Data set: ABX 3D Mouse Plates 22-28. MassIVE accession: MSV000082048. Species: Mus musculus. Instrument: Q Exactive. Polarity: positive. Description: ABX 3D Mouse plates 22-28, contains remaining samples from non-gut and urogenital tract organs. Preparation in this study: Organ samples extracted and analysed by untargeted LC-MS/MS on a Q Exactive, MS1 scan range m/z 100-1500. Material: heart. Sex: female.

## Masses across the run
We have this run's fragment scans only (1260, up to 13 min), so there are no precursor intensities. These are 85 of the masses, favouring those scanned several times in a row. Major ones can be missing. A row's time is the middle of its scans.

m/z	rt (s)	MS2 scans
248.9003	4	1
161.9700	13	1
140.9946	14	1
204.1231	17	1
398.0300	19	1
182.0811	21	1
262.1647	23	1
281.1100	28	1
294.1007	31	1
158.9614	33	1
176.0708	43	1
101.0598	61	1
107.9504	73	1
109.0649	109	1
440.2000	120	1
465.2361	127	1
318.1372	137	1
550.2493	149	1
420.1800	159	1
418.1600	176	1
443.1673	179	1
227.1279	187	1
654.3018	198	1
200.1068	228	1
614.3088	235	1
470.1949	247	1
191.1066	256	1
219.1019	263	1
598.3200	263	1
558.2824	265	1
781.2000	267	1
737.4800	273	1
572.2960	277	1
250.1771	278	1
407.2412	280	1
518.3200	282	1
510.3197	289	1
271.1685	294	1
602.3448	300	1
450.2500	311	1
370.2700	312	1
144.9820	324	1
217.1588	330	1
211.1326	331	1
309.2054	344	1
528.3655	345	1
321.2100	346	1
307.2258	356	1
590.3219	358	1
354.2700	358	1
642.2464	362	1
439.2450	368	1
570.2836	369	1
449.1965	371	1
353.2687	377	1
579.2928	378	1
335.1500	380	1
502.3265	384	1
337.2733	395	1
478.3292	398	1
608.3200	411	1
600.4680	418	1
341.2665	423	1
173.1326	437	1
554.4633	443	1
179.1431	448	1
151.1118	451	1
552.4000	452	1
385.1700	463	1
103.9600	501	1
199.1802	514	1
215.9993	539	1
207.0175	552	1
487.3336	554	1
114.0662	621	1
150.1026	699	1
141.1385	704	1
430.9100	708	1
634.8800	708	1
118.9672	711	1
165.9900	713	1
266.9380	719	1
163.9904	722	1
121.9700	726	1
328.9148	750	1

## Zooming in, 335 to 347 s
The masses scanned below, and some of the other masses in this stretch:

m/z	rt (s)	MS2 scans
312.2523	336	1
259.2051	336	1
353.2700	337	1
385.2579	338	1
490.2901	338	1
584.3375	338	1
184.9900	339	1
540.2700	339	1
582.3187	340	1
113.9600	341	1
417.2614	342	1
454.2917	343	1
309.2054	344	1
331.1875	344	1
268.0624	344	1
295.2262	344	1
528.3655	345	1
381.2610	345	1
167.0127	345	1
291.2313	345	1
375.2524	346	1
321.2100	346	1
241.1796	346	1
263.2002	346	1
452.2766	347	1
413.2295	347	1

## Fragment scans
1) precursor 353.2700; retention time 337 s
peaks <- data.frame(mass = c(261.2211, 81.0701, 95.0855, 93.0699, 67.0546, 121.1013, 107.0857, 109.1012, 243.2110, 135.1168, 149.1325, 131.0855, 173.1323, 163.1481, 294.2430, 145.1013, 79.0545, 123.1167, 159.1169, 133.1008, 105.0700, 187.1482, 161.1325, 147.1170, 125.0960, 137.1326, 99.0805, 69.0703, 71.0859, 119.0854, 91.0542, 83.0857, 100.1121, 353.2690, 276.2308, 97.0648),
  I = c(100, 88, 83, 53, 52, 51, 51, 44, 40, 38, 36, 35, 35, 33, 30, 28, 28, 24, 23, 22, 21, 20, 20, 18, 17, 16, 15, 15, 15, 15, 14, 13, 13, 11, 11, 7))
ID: Tentatively the lipid MG 18:3 (C21H36O4, [M+H]+). (p = 0.57).
Peak assignments: 353.2690 C21H37O4+ precursor; 261.2211 C18H29O+; 243.2110 C18H27+; 187.1482 C14H19+; 173.1323 C13H17+; 163.1481 C12H19+; 161.1325 C12H17+; 159.1169 C12H15+; 149.1325 C11H17+; 147.1170 C11H15+; 145.1013 C11H13+; 137.1326 C10H17+; 135.1168 C10H15+; 133.1008 C10H13+; 131.0855 C10H11+; 125.0960 C8H13O+; 123.1167 C9H15+; 121.1013 C9H13+; 119.0854 C9H11+; 109.1012 C8H13+; 107.0857 C8H11+; 105.0700 C8H9+; 99.0805 C6H11O+; 97.0648 C6H9O+; 95.0855 C7H11+; 93.0699 C7H9+; 91.0542 C7H7+; 83.0857 C6H11+; 81.0701 C6H9+; 79.0545 C6H7+; 71.0859 C5H11+; 69.0703 C5H9+; 67.0546 C5H7+

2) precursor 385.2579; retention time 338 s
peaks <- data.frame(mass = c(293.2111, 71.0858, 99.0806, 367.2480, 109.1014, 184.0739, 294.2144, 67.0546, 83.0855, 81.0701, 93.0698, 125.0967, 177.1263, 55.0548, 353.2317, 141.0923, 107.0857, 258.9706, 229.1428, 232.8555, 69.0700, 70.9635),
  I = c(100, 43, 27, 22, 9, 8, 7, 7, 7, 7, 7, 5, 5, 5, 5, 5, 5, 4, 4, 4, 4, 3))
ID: Tentatively the lipid MG 18:3;O2 (C21H36O6, [M+H]+). (p = 0.58).
Peak assignments: 367.2480 C21H35O5+; 353.2317 C20H33O5+; 293.2111 C18H29O3+; 229.1428 C12H21O4+; 125.0967 C8H13O+; 109.1014 C8H13+; 107.0857 C8H11+; 99.0806 C6H11O+; 93.0698 C7H9+; 83.0855 C6H11+; 81.0701 C6H9+; 71.0858 C5H11+; 67.0546 C5H7+; 55.0548 C4H7+

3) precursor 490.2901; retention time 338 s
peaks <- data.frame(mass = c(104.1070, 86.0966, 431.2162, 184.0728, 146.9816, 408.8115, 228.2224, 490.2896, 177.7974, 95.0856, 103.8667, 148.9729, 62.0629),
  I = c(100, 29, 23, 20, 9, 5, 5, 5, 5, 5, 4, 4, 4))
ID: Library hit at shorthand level: LPC 14:0 | C22H46NO7P | [M+Na]+. (lysophosphatidylcholine).
Peak assignments: 490.2896 C22H46NNaO7P+ precursor; 431.2162 C19H37NaO7P+; 146.9816 C2H5NaO4P+; 104.1070 C5H14NO+; 95.0856 C7H11+; 86.0966 C5H12N+

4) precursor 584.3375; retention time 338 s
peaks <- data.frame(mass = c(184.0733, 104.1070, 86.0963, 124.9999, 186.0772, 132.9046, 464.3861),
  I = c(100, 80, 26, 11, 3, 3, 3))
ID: Tentatively the lipid LPC 22:6;O (C30H50NO8P, [M+H]+). (p = 0.58).
Peak assignments: 184.0733 C5H15NO4P+; 124.9999 C2H6O4P+; 104.1070 C5H14NO+; 86.0963 C5H12N+

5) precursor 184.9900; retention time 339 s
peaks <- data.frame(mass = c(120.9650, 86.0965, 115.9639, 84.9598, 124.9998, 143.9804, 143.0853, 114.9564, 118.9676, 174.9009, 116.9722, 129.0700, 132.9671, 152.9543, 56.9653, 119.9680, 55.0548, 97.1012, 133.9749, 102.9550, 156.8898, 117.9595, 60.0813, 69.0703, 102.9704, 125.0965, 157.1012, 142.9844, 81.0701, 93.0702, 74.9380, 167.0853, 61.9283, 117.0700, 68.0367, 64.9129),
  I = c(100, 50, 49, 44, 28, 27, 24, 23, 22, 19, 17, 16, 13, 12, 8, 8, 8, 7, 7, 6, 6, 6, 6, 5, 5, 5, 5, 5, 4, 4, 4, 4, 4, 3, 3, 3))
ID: Reads as inorganic or metal-containing ion. (p = 0.80)

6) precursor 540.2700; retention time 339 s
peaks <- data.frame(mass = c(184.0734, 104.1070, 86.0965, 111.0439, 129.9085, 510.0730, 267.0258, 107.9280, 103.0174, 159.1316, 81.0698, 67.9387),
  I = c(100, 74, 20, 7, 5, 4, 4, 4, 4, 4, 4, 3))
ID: Tentative composition C25H44NNaO8P+. Another ion of the same compound would help confirm this. (p = 0.63).
Peak assignments: 111.0439 C6H7O2+; 104.1070 C5H14NO+; 86.0965 C5H12N+

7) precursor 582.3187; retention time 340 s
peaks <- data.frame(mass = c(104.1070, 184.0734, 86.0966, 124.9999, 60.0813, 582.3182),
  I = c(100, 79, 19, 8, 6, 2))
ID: Tentative composition C30H49NO8P+. (p = 0.76). Likely class: Glycerophospholipids.
Peak assignments: 582.3182 C30H49NO8P+ precursor; 184.0734 C5H15NO4P+; 124.9999 C2H6O4P+; 104.1070 C5H14NO+; 86.0966 C5H12N+; 60.0813 C3H10N+

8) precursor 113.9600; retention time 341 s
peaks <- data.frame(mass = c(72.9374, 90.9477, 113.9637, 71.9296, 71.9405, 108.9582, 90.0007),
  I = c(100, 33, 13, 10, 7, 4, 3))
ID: Reads as inorganic or metal-containing ion. (p = 0.80)

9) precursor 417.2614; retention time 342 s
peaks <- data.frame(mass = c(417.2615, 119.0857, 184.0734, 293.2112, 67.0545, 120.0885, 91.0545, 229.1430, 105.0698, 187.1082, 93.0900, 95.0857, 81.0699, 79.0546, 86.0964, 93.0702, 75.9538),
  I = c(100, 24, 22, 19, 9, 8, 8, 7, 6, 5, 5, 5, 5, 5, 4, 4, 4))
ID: Small ions: 119.0857 C9H11+, 105.0698 C8H9+, 95.0857 C7H11+, 93.0702 C7H9+, 91.0545 C7H7+, 86.0964 C5H12N+, 81.0699 C6H9+, 79.0546 C6H7+, 67.0545 C5H7+. Formula: undetermined. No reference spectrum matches.

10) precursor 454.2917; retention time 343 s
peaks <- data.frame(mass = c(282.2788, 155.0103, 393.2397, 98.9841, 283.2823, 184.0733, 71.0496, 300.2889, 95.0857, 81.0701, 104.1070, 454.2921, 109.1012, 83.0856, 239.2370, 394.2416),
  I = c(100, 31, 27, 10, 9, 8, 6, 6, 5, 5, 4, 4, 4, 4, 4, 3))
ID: Probably LPE 16:0, C21H44NO7P, as [M+H]+. (p = 0.82).
Peak assignments: 454.2921 C21H45NO7P+ precursor; 393.2397 C19H38O6P+; 300.2889 C18H38NO2+; 282.2788 C18H36NO+; 184.0733 C5H15NO4P+; 155.0103 C3H8O5P+; 98.9841 H4O4P+; 95.0857 C7H11+; 81.0701 C6H9+; 71.0496 C4H7O+

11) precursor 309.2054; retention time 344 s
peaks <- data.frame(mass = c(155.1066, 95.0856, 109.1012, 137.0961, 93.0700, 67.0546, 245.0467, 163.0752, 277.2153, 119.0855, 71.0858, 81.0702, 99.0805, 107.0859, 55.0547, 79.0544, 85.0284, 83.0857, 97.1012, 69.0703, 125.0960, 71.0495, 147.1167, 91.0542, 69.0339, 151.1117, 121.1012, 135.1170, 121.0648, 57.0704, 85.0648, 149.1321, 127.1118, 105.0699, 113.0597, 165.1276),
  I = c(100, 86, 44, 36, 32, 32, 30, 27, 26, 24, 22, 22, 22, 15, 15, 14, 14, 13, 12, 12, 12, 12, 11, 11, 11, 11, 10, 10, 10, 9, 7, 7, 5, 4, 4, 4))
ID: Level 3: related to FA 18:3;O, with +O -H2 (+13.9793 Da). So [M+H]+ of C18H28O4. Treat the relationship as a lead only.
Peak assignments: 165.1276 C11H17O+; 151.1117 C10H15O+; 149.1321 C11H17+; 147.1167 C11H15+; 137.0961 C9H13O+; 135.1170 C10H15+; 125.0960 C8H13O+; 121.1012 C9H13+; 121.0648 C8H9O+; 119.0855 C9H11+; 113.0597 C6H9O2+; 109.1012 C8H13+; 107.0859 C8H11+; 105.0699 C8H9+; 99.0805 C6H11O+; 97.1012 C7H13+; 95.0856 C7H11+; 93.0700 C7H9+; 91.0542 C7H7+; 85.0648 C5H9O+; 85.0284 C4H5O2+; 83.0857 C6H11+; 81.0702 C6H9+; 79.0544 C6H7+; 71.0858 C5H11+; 71.0495 C4H7O+; 69.0703 C5H9+; 69.0339 C4H5O+; 67.0546 C5H7+; 57.0704 C4H9+; 55.0547 C4H7+

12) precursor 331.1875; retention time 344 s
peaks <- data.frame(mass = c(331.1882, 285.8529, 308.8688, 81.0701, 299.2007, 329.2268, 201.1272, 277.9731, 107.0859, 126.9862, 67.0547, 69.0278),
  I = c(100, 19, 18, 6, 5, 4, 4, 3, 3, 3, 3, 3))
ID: Elutes with scan 11, and together they fit one molecule, C18H28O4, as [M+H]+ there and [M+Na]+ here. So this ion is probably C18H28NaO4+.

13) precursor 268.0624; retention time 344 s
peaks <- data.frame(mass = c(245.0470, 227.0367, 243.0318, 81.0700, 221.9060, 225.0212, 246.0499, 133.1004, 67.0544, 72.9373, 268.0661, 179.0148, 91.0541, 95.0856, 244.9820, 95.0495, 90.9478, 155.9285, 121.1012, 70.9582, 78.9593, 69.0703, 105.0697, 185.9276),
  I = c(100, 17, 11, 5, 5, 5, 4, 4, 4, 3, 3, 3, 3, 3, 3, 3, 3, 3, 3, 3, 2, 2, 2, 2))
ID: Likely iron adduct ion: FeC11H18NO3+. (p = 0.57)

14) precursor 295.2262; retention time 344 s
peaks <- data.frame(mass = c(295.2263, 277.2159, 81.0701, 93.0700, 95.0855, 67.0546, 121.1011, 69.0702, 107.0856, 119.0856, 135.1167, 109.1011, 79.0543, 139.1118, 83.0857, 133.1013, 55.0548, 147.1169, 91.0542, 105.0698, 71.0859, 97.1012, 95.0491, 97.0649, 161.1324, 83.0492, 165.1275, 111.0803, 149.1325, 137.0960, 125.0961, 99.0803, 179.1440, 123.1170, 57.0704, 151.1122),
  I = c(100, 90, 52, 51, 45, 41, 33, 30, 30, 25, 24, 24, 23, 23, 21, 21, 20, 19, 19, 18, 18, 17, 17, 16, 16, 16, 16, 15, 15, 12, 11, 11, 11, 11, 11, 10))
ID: Composition C18H31O3+; not identified further. (p = 1.00).
Peak assignments: 295.2263 C18H31O3+ precursor; 277.2159 C18H29O2+; 179.1440 C12H19O+; 165.1275 C11H17O+; 161.1324 C12H17+; 151.1122 C10H15O+; 149.1325 C11H17+; 147.1169 C11H15+; 139.1118 C9H15O+; 137.0960 C9H13O+; 135.1167 C10H15+; 133.1013 C10H13+; 125.0961 C8H13O+; 123.1170 C9H15+; 121.1011 C9H13+; 119.0856 C9H11+; 111.0803 C7H11O+; 109.1011 C8H13+; 107.0856 C8H11+; 105.0698 C8H9+; 99.0803 C6H11O+; 97.1012 C7H13+; 97.0649 C6H9O+; 95.0855 C7H11+; 95.0491 C6H7O+; 93.0700 C7H9+; 91.0542 C7H7+; 83.0857 C6H11+; 83.0492 C5H7O+; 81.0701 C6H9+; 79.0543 C6H7+; 71.0859 C5H11+; 69.0702 C5H9+; 67.0546 C5H7+; 57.0704 C4H9+; 55.0548 C4H7+

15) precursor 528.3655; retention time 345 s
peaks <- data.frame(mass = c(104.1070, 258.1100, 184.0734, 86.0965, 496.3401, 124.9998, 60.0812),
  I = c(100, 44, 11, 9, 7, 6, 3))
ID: Small ions: 104.1070 C5H14NO+, 86.0965 C5H12N+. Candidate ion formulas, none certain: C25H55NO8P+, score 0.42. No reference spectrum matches.

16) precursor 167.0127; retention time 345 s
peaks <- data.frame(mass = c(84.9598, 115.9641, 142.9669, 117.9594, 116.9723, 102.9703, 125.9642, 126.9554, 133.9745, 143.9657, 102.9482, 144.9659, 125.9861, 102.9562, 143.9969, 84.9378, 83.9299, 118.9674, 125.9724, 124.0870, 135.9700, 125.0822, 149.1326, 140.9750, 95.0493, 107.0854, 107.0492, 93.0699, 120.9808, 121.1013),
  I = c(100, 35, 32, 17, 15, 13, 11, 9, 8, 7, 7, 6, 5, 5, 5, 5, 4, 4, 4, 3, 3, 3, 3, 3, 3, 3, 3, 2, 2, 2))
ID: Reads as inorganic or metal-containing ion. (p = 0.80)

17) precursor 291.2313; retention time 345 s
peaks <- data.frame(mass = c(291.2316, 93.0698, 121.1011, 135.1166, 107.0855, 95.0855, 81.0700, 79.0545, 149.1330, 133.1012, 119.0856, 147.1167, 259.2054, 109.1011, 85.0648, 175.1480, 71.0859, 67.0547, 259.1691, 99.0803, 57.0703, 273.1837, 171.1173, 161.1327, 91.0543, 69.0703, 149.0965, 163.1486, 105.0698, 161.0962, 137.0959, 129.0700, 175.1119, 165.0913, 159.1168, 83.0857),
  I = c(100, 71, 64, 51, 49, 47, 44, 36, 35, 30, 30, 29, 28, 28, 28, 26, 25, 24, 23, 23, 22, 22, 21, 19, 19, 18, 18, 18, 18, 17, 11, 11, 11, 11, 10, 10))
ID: Composition C19H31O2+; not identified further. (p = 1.00). Likely class: Fatty Acyls.
Peak assignments: 291.2316 C19H31O2+ precursor; 259.2054 C18H27O+; 175.1480 C13H19+; 175.1119 C12H15O+; 165.0913 C10H13O2+; 163.1486 C12H19+; 161.1327 C12H17+; 161.0962 C11H13O+; 159.1168 C12H15+; 149.1330 C11H17+; 149.0965 C10H13O+; 147.1167 C11H15+; 137.0959 C9H13O+; 135.1166 C10H15+; 133.1012 C10H13+; 129.0700 C10H9+; 121.1011 C9H13+; 119.0856 C9H11+; 109.1011 C8H13+; 107.0855 C8H11+; 105.0698 C8H9+; 99.0803 C6H11O+; 95.0855 C7H11+; 93.0698 C7H9+; 91.0543 C7H7+; 85.0648 C5H9O+; 83.0857 C6H11+; 81.0700 C6H9+; 79.0545 C6H7+; 71.0859 C5H11+; 69.0703 C5H9+; 67.0547 C5H7+; 57.0703 C4H9+

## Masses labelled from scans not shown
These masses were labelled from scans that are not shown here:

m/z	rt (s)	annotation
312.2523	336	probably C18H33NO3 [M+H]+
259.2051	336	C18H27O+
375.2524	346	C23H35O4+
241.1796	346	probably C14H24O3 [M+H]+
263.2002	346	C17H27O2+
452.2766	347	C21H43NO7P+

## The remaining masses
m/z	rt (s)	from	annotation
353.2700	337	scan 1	tentatively MG 18:3, C21H36O4 [M+H]+
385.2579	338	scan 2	tentatively MG 18:3;O2, C21H36O6 [M+H]+
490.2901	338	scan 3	putatively LPC 14:0, C22H46NO7P [M+Na]+
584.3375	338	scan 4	tentatively LPC 22:6;O, C30H50NO8P [M+H]+
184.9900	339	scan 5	probably an inorganic or metal-containing ion
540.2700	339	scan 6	tentatively C25H44NNaO8P+
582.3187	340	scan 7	tentatively C30H49NO8P+
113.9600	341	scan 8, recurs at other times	probably an inorganic or metal-containing ion (perhaps background, or a peak's tail)
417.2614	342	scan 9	unknown
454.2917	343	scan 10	likely LPE 16:0, C21H44NO7P [M+H]+
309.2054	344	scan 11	probably C18H28O4 [M+H]+
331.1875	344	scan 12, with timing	probably [M+Na]+ of the molecule that gives 309.2054 (C18H28O4)
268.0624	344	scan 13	probably an iron adduct ion
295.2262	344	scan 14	C18H31O3+
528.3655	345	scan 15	unknown
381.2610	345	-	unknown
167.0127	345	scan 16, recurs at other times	probably an inorganic or metal-containing ion (perhaps background, or a peak's tail)
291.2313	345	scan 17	C19H31O2+
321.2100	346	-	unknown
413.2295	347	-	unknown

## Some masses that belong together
- At 344 s, 2 masses probably come from one molecule, C18H28O4: 309.2054 [M+H]+ and 331.1875 [M+Na]+.